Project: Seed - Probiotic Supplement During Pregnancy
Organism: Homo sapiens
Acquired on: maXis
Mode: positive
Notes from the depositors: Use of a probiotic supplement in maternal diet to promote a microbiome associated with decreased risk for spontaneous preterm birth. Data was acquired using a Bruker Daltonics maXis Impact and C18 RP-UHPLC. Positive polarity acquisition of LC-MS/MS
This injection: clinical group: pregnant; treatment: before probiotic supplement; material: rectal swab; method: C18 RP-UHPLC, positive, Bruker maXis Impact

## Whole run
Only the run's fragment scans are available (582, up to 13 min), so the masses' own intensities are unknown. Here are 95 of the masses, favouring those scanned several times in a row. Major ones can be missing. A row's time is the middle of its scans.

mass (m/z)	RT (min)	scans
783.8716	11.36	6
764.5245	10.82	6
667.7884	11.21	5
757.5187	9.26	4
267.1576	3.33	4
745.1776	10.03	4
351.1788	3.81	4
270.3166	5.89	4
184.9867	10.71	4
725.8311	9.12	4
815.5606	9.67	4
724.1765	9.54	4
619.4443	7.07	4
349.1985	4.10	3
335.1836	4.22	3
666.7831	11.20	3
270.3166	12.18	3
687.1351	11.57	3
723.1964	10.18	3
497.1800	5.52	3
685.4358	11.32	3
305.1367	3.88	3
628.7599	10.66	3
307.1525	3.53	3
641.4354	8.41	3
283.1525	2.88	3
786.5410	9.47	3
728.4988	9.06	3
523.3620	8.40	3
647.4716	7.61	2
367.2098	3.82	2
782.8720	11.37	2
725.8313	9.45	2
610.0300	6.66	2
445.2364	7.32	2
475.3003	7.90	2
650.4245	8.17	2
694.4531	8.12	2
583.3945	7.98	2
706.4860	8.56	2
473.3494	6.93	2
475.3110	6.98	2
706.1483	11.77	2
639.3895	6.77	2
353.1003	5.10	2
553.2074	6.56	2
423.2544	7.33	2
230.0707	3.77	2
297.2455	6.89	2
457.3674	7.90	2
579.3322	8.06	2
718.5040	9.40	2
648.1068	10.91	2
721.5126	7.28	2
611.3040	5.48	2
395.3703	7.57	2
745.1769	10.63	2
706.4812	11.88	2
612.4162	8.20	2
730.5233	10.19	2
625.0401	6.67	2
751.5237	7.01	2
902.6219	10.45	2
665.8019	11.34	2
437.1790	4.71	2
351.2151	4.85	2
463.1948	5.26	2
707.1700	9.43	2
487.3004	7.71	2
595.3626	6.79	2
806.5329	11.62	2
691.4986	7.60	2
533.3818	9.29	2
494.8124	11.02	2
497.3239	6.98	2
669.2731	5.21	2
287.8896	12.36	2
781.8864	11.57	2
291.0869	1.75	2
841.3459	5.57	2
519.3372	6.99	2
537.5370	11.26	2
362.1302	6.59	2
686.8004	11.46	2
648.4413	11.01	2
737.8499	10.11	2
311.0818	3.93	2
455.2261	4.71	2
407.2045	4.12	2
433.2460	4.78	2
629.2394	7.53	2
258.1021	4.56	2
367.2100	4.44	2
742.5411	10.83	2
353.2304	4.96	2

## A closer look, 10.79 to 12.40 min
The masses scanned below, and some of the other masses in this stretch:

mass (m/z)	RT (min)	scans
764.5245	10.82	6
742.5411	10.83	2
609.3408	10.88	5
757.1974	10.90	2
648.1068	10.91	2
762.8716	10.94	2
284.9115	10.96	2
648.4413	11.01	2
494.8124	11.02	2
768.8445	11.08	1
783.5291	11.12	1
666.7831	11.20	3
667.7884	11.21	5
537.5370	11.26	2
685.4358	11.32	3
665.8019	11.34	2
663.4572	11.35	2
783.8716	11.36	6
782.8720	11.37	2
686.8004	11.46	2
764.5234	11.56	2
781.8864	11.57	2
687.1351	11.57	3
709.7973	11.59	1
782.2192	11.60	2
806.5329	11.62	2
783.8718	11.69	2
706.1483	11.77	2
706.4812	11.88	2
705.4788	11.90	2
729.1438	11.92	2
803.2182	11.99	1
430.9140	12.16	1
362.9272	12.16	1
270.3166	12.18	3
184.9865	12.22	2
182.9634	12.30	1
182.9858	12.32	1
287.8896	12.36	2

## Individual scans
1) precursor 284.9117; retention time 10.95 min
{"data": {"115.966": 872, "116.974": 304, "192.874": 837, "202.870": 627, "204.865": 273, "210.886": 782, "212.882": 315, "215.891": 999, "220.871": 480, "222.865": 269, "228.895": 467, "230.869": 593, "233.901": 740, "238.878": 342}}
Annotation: Likely inorganic or metal-containing ion. Confidence 0.80.

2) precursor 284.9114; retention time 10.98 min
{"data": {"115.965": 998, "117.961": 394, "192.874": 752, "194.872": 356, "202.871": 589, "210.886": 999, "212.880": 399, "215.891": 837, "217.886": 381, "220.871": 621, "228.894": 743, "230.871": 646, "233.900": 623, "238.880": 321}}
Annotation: Likely inorganic or metal-containing ion. Confidence 0.80.

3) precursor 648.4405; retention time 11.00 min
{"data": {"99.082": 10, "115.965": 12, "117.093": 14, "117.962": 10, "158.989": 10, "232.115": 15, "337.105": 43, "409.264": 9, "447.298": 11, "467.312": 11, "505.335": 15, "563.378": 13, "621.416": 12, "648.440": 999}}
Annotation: Low-mass fragments fit 117.093 C6H13O2+.

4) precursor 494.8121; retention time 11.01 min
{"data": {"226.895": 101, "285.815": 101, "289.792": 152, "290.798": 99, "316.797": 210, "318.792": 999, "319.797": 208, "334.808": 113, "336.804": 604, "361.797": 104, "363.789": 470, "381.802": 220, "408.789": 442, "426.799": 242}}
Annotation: Likely inorganic or metal-containing ion. Confidence 0.80.

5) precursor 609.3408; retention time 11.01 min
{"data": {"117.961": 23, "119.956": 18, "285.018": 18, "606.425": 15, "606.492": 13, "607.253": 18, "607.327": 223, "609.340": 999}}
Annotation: Likely siloxane background ion. This scan alone may not settle the call. Confidence 0.89.

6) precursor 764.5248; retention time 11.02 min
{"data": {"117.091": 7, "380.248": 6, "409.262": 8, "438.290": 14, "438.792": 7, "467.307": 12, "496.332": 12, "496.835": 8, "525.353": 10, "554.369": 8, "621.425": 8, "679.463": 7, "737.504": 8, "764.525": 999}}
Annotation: Ion formula probably C43H75NO8P+.
Assigned peaks:
  m/z 117.091 C6H13O2+
  m/z 621.425 C36H62O6P+
  m/z 679.463 C39H68O7P+ (C4H7NO lost)
  m/z 764.525 C43H75NO8P+ precursor

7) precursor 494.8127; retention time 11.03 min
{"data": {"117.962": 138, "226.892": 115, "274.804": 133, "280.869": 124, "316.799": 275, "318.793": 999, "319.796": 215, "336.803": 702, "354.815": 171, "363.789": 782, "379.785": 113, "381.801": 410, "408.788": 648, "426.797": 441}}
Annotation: Likely inorganic or metal-containing ion. Confidence 0.80.

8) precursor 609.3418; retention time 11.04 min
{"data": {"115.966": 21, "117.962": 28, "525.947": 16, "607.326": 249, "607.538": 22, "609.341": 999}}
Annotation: Likely siloxane background ion. This scan alone may not settle the call. Confidence 0.93.

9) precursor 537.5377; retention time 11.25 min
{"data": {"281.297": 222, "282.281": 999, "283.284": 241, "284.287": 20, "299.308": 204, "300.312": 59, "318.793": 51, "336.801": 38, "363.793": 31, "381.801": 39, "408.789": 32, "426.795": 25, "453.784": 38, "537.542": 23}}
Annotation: Tentatively N-[2-(hexadecanoylamino)ethyl]hexadecanamide, CCCCCCCCCCCCCCCC(=O)NCCNC(=O)CCCCCCCCCCCCCCC or a related isomer (C34H68N2O2, [M+H]+). Confidence 0.66. Class: Fatty Acyls.
Assigned peaks:
  m/z 281.297 C18H37N2+
  m/z 282.281 C18H36NO+
  m/z 299.308 C18H39N2O+
  m/z 537.542 C34H69N2O2+ precursor

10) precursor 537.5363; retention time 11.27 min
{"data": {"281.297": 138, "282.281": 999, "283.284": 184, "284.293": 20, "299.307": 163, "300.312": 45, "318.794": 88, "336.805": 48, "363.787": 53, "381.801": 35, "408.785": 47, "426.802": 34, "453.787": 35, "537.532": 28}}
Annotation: Tentatively N-[2-(hexadecanoylamino)ethyl]hexadecanamide, CCCCCCCCCCCCCCCC(=O)NCCNC(=O)CCCCCCCCCCCCCCC or a related isomer (C34H68N2O2, [M+H]+). Confidence 0.66.
Assigned peaks:
  m/z 281.297 C18H37N2+
  m/z 282.281 C18H36NO+
  m/z 299.307 C18H39N2O+
  m/z 537.532 C34H69N2O2+ precursor

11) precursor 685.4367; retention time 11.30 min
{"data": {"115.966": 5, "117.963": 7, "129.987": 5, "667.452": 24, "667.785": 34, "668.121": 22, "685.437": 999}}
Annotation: Ion formula probably C42H63NaO4P+. Another ion of the same compound would help confirm this.

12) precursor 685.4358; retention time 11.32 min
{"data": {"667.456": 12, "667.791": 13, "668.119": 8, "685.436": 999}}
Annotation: Ion formula probably C42H63NaO4P+. Another ion of the same compound would help confirm this.

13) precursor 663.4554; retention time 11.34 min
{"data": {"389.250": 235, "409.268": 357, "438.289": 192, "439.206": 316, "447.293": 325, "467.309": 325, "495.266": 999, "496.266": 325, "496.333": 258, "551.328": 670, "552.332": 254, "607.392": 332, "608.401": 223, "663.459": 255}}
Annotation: Tentatively Tris(2,4-di-tert-butylphenyl)phosphate, CC(C)(C)c1ccc(OP(=O)(Oc2ccc(C(C)(C)C)cc2C(C)(C)C)Oc2ccc(C(C)(C)C)cc2C(C)(C)C)c(C(C)(C)C)c1 (C42H63O4P, [M+H]+). Confidence 0.55.
Ranked candidates for C42H63O4P [M+H]+:
  Tris(2,4-di-tert-butylphenyl)phosphate, CC(C)(C)c1ccc(OP(=O)(Oc2ccc(C(C)(C)C)cc2C(C)(C)C)Oc2ccc(C(C)(C)C)cc2C(C)(C)C)c(C(C)(C)C)c1: 0.55
  tris(2,6-ditert-butylphenyl) phosphate, CC(C)(C)c1cccc(C(C)(C)C)c1OP(=O)(Oc1c(C(C)(C)C)cccc1C(C)(C)C)Oc1c(C(C)(C)C)cccc1C(C)(C)C: 0.06
  tris(3,5-ditert-butylphenyl) phosphate, CC(C)(C)c1cc(OP(=O)(Oc2cc(C(C)(C)C)cc(C(C)(C)C)c2)Oc2cc(C(C)(C)C)cc(C(C)(C)C)c2)cc(C(C)(C)C)c1: 0.04
  other: 0.35
Assigned peaks:
  m/z 439.206 C26H32O4P+
  m/z 495.266 C30H40O4P+
  m/z 551.328 C34H48O4P+
  m/z 607.392 C38H56O4P+ (C4H8 lost)
  m/z 663.459 C42H64O4P+ precursor

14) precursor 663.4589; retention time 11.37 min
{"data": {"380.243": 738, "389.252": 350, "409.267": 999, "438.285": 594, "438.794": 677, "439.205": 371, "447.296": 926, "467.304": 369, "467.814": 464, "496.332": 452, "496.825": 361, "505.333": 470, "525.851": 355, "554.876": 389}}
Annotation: Ion formula probably C42H64O4P+. This scan alone may not settle the call.

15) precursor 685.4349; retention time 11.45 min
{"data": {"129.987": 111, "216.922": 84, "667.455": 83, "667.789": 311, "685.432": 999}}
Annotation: Appears at about the same time as scan 13, and the two masses fit one molecule, C42H63O4P, as [M+H]+ there and [M+Na]+ here. That would make the ion C42H63NaO4P+.

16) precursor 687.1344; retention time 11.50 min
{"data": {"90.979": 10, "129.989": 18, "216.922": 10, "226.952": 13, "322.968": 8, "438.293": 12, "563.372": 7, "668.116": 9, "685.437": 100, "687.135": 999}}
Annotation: Likely inorganic or metal-containing ion. This scan alone may not settle the call. Confidence 0.61.

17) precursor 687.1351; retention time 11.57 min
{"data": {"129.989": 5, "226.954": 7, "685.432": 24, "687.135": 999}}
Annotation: Likely inorganic or metal-containing ion. This scan alone may not settle the call. Confidence 0.74.

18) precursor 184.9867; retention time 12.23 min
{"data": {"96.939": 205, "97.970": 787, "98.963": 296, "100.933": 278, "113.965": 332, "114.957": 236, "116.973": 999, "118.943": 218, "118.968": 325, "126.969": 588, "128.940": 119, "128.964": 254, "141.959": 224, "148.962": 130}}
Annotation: Likely inorganic or metal-containing ion. Confidence 0.80.

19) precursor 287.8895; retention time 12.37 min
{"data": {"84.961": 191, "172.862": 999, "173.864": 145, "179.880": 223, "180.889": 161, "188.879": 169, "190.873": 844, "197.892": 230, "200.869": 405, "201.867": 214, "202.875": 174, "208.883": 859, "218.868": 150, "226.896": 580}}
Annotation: Likely inorganic or metal-containing ion. Confidence 0.80.

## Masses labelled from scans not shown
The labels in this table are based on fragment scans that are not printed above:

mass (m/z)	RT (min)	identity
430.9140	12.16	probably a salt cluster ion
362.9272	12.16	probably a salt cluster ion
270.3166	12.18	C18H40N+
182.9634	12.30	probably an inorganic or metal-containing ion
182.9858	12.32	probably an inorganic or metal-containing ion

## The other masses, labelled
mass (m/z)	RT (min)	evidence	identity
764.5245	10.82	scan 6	tentatively C43H75NO8P+
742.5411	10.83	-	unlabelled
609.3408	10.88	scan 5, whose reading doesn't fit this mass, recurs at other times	unlabelled (perhaps background, or a peak's tail)
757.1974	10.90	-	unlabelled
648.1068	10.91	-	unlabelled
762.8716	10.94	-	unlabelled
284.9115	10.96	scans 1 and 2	probably an inorganic or metal-containing ion
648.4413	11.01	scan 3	unlabelled
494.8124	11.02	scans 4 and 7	probably an inorganic or metal-containing ion
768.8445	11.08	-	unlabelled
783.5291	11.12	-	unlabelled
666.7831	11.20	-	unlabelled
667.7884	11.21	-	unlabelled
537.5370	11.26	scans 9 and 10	tentatively N-[2-(hexadecanoylamino)ethyl]hexadecanamide or an isomer, C34H68N2O2 [M+H]+, usually a lab contaminant
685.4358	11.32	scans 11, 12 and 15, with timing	probably [M+Na]+ of the molecule that gives 663.4572 (tentatively Tris(2,4-di-tert-butylphenyl)phosphate), usually a lab contaminant
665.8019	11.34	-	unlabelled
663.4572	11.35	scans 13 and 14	tentatively Tris(2,4-di-tert-butylphenyl)phosphate, C42H63O4P [M+H]+, usually a lab contaminant
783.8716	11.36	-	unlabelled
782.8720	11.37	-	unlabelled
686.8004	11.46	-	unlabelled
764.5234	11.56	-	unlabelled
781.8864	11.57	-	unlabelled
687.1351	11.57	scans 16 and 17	probably an inorganic or metal-containing ion
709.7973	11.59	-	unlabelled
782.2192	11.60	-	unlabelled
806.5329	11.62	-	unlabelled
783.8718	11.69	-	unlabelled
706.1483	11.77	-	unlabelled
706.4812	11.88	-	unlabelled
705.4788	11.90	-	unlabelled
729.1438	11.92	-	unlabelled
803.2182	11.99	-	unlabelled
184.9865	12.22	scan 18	probably an inorganic or metal-containing ion
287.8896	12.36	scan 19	probably an inorganic or metal-containing ion

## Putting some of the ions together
- At 11.35 min, 2 masses probably come from one molecule, tentatively Tris(2,4-di-tert-butylphenyl)phosphate (C42H63O4P), usually a lab contaminant: 663.4572 [M+H]+ and 685.4358 [M+Na]+.